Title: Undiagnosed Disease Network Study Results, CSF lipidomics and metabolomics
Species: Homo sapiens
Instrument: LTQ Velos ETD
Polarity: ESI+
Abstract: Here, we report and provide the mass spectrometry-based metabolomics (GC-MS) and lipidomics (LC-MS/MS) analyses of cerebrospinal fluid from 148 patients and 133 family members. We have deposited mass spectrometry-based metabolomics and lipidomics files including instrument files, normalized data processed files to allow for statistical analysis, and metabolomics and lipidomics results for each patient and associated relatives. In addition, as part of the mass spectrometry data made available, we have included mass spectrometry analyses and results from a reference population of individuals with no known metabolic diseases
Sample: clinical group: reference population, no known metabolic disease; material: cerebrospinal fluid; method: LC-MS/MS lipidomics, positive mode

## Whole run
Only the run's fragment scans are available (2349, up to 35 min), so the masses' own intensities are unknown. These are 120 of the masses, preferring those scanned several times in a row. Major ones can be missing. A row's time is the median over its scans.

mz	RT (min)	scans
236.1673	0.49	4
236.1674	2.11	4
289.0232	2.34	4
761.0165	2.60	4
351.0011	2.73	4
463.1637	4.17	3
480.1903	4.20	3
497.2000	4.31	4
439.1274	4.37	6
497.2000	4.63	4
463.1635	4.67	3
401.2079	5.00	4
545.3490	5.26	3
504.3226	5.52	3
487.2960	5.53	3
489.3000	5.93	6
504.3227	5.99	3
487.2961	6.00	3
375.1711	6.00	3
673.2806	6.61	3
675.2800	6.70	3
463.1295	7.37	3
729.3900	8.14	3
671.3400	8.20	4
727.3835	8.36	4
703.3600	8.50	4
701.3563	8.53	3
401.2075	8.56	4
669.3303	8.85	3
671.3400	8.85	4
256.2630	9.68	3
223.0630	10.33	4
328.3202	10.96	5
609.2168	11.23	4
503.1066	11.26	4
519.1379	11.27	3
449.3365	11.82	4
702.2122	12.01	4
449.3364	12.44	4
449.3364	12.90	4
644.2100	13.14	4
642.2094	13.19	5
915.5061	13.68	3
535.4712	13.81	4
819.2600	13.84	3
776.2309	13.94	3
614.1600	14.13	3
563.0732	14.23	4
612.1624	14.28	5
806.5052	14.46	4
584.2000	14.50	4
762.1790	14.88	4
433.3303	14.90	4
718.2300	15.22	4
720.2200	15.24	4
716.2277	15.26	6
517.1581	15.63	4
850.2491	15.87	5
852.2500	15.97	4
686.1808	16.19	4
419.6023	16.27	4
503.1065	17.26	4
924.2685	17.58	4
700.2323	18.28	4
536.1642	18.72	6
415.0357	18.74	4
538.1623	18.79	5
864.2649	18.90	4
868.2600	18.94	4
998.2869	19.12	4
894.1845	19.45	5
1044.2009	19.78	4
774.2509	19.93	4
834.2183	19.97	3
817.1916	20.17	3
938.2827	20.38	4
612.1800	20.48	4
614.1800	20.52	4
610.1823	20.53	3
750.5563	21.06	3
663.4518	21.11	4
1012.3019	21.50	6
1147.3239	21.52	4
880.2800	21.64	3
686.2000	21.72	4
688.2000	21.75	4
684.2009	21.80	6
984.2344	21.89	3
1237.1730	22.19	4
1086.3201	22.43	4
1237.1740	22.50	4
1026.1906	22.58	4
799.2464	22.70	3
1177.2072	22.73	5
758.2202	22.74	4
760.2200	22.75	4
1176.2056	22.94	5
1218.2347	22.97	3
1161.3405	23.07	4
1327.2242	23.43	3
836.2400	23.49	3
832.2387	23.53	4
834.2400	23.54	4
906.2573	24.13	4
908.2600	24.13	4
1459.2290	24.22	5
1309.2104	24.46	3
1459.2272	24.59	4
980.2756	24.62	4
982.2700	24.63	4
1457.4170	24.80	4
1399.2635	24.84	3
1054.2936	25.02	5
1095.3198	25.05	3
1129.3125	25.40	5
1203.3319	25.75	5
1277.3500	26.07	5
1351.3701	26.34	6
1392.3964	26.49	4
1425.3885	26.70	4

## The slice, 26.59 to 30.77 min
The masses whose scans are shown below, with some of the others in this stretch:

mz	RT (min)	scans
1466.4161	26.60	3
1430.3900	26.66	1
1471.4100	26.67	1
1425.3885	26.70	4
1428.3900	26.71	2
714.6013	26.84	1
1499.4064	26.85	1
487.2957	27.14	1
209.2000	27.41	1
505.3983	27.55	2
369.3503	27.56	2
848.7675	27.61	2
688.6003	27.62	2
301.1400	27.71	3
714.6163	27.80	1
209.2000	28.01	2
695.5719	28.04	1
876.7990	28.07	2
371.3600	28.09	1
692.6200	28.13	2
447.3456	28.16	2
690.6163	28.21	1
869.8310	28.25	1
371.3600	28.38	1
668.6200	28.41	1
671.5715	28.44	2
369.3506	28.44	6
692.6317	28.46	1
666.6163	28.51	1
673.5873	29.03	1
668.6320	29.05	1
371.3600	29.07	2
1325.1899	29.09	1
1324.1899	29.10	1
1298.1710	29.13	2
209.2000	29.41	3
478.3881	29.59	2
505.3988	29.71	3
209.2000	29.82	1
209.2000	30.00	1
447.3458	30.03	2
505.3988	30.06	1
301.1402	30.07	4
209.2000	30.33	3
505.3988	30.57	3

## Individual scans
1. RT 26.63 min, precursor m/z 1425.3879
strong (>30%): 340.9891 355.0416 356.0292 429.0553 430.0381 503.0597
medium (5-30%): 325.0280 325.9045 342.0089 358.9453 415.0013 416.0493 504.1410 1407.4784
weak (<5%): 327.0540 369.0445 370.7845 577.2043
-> Reads as siloxane background ion. A better scan would help confirm this. Confidence 0.93.

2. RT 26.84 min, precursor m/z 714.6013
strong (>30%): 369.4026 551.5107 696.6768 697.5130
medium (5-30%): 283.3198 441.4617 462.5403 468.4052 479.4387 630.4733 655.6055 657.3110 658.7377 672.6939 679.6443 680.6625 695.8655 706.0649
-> Tentative composition C45H80NO5+. A better scan would help confirm this.

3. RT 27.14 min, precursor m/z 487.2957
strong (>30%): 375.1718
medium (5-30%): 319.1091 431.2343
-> [M+H]+ of C29H43O4P; best candidate, uncertain: CC(C)(C)c1cc2c(c(C(C)(C)C)c1)OP(=O)(O)Oc1c(cc(C(C)(C)C)cc1C(C)(C)C)C2. Confidence 0.54. Class: Organic phosphoric acids and derivatives.
Chance of each structure for C29H43O4P [M+H]+:
  0.54 CC(C)(C)c1cc2c(c(C(C)(C)C)c1)OP(=O)(O)Oc1c(cc(C(C)(C)C)cc1C(C)(C)C)C2
  0.04 CC(C)(C)c1ccc2c(C(C)(C)C)c1Cc1c(C(C)(C)C)ccc(c1C(C)(C)C)OP(=O)(O)O2
  0.04 COP1(=O)Oc2c(cc(C(C)(C)C)cc2C(C)(C)C)-c2cc(C(C)(C)C)cc(C(C)(C)C)c2O1
  0.04 CC(C)(C)c1cc2c(c(C(C)(C)C)c1)Cc1c(cc(C(C)(C)C)cc1C(C)(C)C)OP(=O)(O)O2
  0.34 none of these
Peak assignments:
  m/z 319.1091 C17H20O4P+ loss of C12H24
  m/z 375.1718 C21H28O4P+ loss of C8H16
  m/z 431.2343 C25H36O4P+ loss of C4H8

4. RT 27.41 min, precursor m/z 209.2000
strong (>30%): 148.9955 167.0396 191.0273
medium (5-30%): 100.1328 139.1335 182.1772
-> Tentative composition C13H25N2+. A better scan would help confirm this. Much of the strong signal is not assigned to this ion.

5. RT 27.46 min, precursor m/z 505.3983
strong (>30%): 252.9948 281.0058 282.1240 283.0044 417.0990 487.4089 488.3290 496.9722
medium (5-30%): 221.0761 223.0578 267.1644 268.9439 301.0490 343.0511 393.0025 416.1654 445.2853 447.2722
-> Tentative composition C30H53N2O4+. A better scan would help confirm this. Much of the strong signal is not assigned to this ion.

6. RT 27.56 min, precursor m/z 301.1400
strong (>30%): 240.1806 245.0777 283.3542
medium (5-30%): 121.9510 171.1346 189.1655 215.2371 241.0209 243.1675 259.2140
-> Tentative composition C16H22NaO4+. Another ion of the same compound would help confirm this.

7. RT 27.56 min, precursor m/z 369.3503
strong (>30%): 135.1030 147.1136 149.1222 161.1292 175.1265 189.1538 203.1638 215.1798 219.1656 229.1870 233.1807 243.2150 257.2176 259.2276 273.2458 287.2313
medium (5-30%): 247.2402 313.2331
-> Ion formula C27H45+; adduct and structure open. A better scan would help confirm this. Much of the strong signal is not assigned to this ion.

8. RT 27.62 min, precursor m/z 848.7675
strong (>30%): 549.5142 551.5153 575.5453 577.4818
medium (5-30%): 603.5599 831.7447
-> Tentative composition C53H102NO6+. Confidence 0.79.
Peak assignments:
  m/z 575.5453 C38H71O3+
  m/z 577.4818 C36H65O5+
  m/z 831.7447 C53H99O6+ loss of NH3

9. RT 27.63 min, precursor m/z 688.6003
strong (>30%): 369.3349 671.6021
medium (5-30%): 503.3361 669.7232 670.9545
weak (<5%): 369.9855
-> Tentative composition C47H78NO2+. A better scan would help confirm this.

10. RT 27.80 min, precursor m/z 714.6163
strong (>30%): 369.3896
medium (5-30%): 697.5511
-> Tentative composition C49H80NO2+. A better scan would help confirm this. Much of the strong signal is not assigned to this ion.

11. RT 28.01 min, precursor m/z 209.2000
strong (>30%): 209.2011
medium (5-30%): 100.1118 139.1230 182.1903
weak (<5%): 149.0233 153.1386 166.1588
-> Likely formula C13H24N2 ([M+H]+, ion C13H25N2+). Confidence 0.82.
Peak assignments:
  m/z 100.1118 C6H14N+ loss of C7H11N
  m/z 139.1230 C8H15N2+ loss of C5H10
  m/z 153.1386 C9H17N2+ loss of C4H8
  m/z 166.1588 C11H20N+ loss of C2H5N
  m/z 182.1903 C12H24N+ loss of HCN
  m/z 209.2011 precursor

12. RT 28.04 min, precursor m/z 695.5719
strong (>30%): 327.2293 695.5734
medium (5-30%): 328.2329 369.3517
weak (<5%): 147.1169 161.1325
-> Probably CE 20:4, C47H76O2, as [M+Na]+. Confidence 0.80.
Peak assignments:
  m/z 327.2293 C20H32NaO2+
  m/z 695.5734 precursor

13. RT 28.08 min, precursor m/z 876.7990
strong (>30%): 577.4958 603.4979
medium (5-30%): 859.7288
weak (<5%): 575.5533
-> Tentative composition C55H106NO6+. A better scan would help confirm this. Much of the strong signal is not assigned to this ion.

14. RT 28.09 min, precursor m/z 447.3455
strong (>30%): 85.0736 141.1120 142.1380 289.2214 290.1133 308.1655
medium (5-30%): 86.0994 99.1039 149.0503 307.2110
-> Tentative composition C28H47O4+. A better scan would help confirm this. Much of the strong signal is not assigned to this ion.

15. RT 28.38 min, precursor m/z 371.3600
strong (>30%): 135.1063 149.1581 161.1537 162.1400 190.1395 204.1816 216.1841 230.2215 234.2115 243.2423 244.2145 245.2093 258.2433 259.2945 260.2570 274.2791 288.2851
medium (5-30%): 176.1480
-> Low-mass fragments fit 161.1537 C9H21O2+. No confident formula. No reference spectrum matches.

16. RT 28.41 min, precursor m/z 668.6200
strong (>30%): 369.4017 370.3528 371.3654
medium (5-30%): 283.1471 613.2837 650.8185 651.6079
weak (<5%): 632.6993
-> Tentative composition C41H82NO5+. A better scan would help confirm this.

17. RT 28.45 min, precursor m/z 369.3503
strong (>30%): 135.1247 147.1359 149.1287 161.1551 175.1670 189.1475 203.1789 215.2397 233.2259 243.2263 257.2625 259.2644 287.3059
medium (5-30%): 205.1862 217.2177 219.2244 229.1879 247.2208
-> Ion formula C27H45+; adduct and structure open. A better scan would help confirm this. Much of the strong signal is not assigned to this ion.

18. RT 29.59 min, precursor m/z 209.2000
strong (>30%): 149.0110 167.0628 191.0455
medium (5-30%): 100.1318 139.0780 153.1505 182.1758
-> Tentative composition C13H25N2+. A better scan would help confirm this. Much of the strong signal is not assigned to this ion.

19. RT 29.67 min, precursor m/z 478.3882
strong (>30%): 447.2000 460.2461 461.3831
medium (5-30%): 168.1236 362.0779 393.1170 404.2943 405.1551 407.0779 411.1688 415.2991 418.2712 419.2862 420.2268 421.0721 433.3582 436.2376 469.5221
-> Tentative composition C29H52NO4+. Much of the strong signal is not assigned to this ion.

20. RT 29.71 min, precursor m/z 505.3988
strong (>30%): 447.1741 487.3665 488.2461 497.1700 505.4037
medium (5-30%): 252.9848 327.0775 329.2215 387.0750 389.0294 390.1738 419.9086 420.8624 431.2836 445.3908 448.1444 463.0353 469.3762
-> Tentative composition C30H53N2O4+. A better scan would help confirm this.

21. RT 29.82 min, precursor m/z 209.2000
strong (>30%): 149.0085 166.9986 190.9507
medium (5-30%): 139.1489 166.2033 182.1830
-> Tentative composition C13H25N2+. A better scan would help confirm this. Much of the strong signal is not assigned to this ion.

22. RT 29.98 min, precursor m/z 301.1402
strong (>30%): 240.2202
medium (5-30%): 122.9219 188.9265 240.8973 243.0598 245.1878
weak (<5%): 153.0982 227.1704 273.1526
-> Ion formula C16H22NaO4+; adduct and structure open. Another ion of the same compound would help confirm this.

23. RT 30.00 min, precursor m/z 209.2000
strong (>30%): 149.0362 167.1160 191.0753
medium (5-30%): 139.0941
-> Tentative composition C13H25N2+. A better scan would help confirm this. Much of the strong signal is not assigned to this ion.

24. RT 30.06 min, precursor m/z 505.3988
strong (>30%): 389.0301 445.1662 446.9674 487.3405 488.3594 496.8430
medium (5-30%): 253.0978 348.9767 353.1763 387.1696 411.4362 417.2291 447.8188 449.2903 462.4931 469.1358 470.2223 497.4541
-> Tentative composition C30H53N2O4+. A better scan would help confirm this.

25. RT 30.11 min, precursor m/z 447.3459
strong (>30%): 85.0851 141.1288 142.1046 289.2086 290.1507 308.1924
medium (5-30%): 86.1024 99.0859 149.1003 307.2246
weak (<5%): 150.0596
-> Tentative composition C28H47O4+.

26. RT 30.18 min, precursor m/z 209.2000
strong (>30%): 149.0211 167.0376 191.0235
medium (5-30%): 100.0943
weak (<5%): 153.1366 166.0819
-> Reads as siloxane background ion. A better scan would help confirm this. Confidence 0.93.

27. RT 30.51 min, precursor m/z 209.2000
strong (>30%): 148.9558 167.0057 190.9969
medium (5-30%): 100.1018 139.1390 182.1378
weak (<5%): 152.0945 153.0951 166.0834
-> Reads as siloxane background ion. A better scan would help confirm this. Confidence 0.93.

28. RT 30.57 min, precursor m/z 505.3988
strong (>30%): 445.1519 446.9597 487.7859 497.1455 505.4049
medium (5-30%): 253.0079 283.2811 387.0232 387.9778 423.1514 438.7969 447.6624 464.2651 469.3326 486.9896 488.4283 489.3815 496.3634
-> Tentative composition C30H53N2O4+. A better scan would help confirm this. Much of the strong signal is not assigned to this ion.

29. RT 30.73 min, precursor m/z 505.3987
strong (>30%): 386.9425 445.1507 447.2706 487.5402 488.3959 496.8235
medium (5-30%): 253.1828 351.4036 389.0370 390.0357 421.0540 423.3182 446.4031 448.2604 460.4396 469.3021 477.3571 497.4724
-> Tentative composition C30H53N2O4+. A better scan would help confirm this. Much of the strong signal is not assigned to this ion.

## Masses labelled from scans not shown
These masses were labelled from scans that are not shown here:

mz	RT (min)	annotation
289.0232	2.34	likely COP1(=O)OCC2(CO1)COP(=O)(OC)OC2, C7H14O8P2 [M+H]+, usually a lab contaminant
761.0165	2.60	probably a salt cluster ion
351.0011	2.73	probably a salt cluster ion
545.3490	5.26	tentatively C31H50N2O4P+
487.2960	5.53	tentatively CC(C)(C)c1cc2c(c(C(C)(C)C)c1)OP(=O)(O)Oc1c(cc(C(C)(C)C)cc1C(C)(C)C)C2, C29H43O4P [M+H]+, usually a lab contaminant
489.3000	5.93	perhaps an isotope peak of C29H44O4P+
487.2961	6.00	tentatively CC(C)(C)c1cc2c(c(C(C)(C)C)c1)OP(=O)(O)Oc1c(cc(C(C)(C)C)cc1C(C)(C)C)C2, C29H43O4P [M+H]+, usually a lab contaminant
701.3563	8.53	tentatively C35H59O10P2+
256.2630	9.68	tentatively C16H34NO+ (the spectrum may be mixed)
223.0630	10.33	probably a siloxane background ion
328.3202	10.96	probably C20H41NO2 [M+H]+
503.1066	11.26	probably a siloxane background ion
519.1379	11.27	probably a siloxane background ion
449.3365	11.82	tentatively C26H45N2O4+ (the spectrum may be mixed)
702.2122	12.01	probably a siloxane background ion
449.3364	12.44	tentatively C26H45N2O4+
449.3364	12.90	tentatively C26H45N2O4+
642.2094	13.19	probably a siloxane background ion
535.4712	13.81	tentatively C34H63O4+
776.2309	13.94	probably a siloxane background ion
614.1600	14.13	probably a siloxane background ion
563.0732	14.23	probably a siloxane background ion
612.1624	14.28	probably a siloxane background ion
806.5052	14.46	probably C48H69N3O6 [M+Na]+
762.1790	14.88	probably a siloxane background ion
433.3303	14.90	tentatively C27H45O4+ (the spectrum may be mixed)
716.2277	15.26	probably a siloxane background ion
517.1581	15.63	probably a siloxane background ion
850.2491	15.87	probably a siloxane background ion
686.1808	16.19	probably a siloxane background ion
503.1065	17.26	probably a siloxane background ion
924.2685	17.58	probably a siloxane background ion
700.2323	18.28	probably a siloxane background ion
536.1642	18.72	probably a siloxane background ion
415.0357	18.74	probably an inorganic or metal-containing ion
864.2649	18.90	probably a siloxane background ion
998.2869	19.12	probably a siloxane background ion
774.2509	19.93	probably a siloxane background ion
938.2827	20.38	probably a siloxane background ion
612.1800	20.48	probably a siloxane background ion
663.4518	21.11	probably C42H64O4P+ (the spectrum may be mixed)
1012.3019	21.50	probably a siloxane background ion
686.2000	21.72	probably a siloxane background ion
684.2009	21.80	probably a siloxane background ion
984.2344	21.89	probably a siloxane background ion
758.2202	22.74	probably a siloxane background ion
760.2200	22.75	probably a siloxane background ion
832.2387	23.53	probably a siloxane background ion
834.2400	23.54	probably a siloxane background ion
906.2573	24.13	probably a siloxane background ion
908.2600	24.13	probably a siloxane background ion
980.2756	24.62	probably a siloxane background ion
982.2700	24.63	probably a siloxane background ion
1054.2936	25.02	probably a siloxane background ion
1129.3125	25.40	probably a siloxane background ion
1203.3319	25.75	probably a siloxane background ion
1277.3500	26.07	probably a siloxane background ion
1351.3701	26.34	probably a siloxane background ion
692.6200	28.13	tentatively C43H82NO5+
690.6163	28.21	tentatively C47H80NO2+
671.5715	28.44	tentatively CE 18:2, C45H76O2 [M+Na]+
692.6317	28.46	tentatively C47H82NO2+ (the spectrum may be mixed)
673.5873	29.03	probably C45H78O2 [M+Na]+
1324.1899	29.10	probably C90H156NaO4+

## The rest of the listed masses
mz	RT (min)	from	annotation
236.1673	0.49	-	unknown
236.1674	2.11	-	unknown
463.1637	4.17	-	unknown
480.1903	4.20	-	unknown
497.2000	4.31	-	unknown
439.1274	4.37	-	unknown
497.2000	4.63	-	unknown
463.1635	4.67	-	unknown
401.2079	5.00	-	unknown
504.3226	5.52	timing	probably [M+NH4]+ of the molecule that gives 487.2960 (C29H43O4P), usually a lab contaminant
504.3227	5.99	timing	probably [M+NH4]+ of the molecule that gives 487.2961 (C29H43O4P), usually a lab contaminant
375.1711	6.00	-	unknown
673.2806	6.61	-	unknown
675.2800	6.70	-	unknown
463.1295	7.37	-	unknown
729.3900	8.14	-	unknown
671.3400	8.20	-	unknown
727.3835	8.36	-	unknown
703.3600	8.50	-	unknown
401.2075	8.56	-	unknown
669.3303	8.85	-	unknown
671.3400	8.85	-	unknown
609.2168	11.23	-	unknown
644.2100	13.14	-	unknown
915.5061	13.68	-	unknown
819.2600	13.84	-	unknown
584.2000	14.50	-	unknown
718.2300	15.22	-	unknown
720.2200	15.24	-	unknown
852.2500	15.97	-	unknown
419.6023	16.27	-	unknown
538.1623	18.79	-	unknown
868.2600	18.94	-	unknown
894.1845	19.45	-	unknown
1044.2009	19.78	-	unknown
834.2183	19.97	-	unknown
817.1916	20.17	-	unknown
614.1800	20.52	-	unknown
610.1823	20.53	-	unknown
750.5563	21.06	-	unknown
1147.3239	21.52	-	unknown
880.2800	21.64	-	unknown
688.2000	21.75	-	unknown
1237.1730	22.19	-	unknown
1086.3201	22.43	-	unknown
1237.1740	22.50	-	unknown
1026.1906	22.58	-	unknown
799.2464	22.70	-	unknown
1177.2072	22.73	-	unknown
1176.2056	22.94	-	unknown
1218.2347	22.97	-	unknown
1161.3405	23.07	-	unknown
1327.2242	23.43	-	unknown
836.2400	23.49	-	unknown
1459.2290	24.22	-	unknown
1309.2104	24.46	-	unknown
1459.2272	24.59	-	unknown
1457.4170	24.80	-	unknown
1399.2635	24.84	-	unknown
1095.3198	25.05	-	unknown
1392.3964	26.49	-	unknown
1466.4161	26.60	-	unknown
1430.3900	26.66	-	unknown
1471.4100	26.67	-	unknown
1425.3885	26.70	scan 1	probably a siloxane background ion
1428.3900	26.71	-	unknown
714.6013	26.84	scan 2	tentatively C45H80NO5+
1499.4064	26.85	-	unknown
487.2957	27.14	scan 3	tentatively CC(C)(C)c1cc2c(c(C(C)(C)C)c1)OP(=O)(O)Oc1c(cc(C(C)(C)C)cc1C(C)(C)C)C2, C29H43O4P [M+H]+, usually a lab contaminant
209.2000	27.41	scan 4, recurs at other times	tentatively C13H25N2+ (the spectrum may be mixed) (perhaps background, or a peak's tail)
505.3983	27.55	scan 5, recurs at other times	tentatively C30H53N2O4+ (the spectrum may be mixed) (perhaps background, or a peak's tail)
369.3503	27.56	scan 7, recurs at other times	probably C27H45+ (the spectrum may be mixed) (perhaps background, or a peak's tail)
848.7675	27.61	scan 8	tentatively C53H102NO6+
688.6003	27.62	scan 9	tentatively C47H78NO2+
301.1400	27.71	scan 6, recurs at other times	tentatively C16H22NaO4+ (perhaps background, or a peak's tail)
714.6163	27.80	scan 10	tentatively C49H80NO2+ (the spectrum may be mixed)
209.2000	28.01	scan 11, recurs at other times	probably C13H24N2 [M+H]+ (perhaps background, or a peak's tail)
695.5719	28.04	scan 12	likely CE 20:4, C47H76O2 [M+Na]+
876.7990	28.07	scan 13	tentatively C55H106NO6+ (the spectrum may be mixed)
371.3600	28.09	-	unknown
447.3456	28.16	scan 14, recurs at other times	tentatively C28H47O4+ (the spectrum may be mixed) (perhaps background, or a peak's tail)
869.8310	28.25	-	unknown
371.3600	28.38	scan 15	unknown
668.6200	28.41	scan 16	tentatively C41H82NO5+
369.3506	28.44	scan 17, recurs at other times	probably C27H45+ (the spectrum may be mixed) (perhaps background, or a peak's tail)
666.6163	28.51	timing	probably [M+NH4]+ of the molecule that gives 671.5715 (tentatively CE 18:2)
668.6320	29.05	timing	probably [M+NH4]+ of the molecule that gives 673.5873 (C45H78O2)
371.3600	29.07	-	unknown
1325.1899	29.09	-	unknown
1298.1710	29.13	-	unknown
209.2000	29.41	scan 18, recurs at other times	tentatively C13H25N2+ (the spectrum may be mixed) (perhaps background, or a peak's tail)
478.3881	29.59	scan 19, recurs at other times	tentatively C29H52NO4+ (the spectrum may be mixed) (perhaps background, or a peak's tail)
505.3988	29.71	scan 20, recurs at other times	tentatively C30H53N2O4+ (perhaps background, or a peak's tail)
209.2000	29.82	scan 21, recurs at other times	tentatively C13H25N2+ (the spectrum may be mixed) (perhaps background, or a peak's tail)
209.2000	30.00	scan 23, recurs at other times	tentatively C13H25N2+ (the spectrum may be mixed) (perhaps background, or a peak's tail)
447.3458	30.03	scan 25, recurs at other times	tentatively C28H47O4+ (perhaps background, or a peak's tail)
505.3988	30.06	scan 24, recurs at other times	tentatively C30H53N2O4+ (perhaps background, or a peak's tail)
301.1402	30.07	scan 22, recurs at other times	probably C16H22NaO4+ (perhaps background, or a peak's tail)
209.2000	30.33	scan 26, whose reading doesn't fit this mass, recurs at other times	unknown (perhaps background, or a peak's tail)
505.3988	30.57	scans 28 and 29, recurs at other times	tentatively C30H53N2O4+ (the spectrum may be mixed) (perhaps background, or a peak's tail)

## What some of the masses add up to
- At 5.53 min, 2 masses probably come from one molecule, tentatively CC(C)(C)c1cc2c(c(C(C)(C)C)c1)OP(=O)(O)Oc1c(cc(C(C)(C)C)cc1C(C)(C)C)C2 (C29H43O4P), usually a lab contaminant: 487.2960 [M+H]+ and 504.3226 [M+NH4]+.
- At 6.00 min, 2 masses probably come from one molecule, tentatively CC(C)(C)c1cc2c(c(C(C)(C)C)c1)OP(=O)(O)Oc1c(cc(C(C)(C)C)cc1C(C)(C)C)C2 (C29H43O4P), usually a lab contaminant: 487.2961 [M+H]+ and 504.3227 [M+NH4]+.
- At 28.44 min, 2 masses probably come from one molecule, tentatively CE 18:2 (C45H76O2): 671.5715 [M+Na]+ and 666.6163 [M+NH4]+.
- At 29.03 min, 2 masses probably come from one molecule, C45H78O2: 673.5873 [M+Na]+ and 668.6320 [M+NH4]+.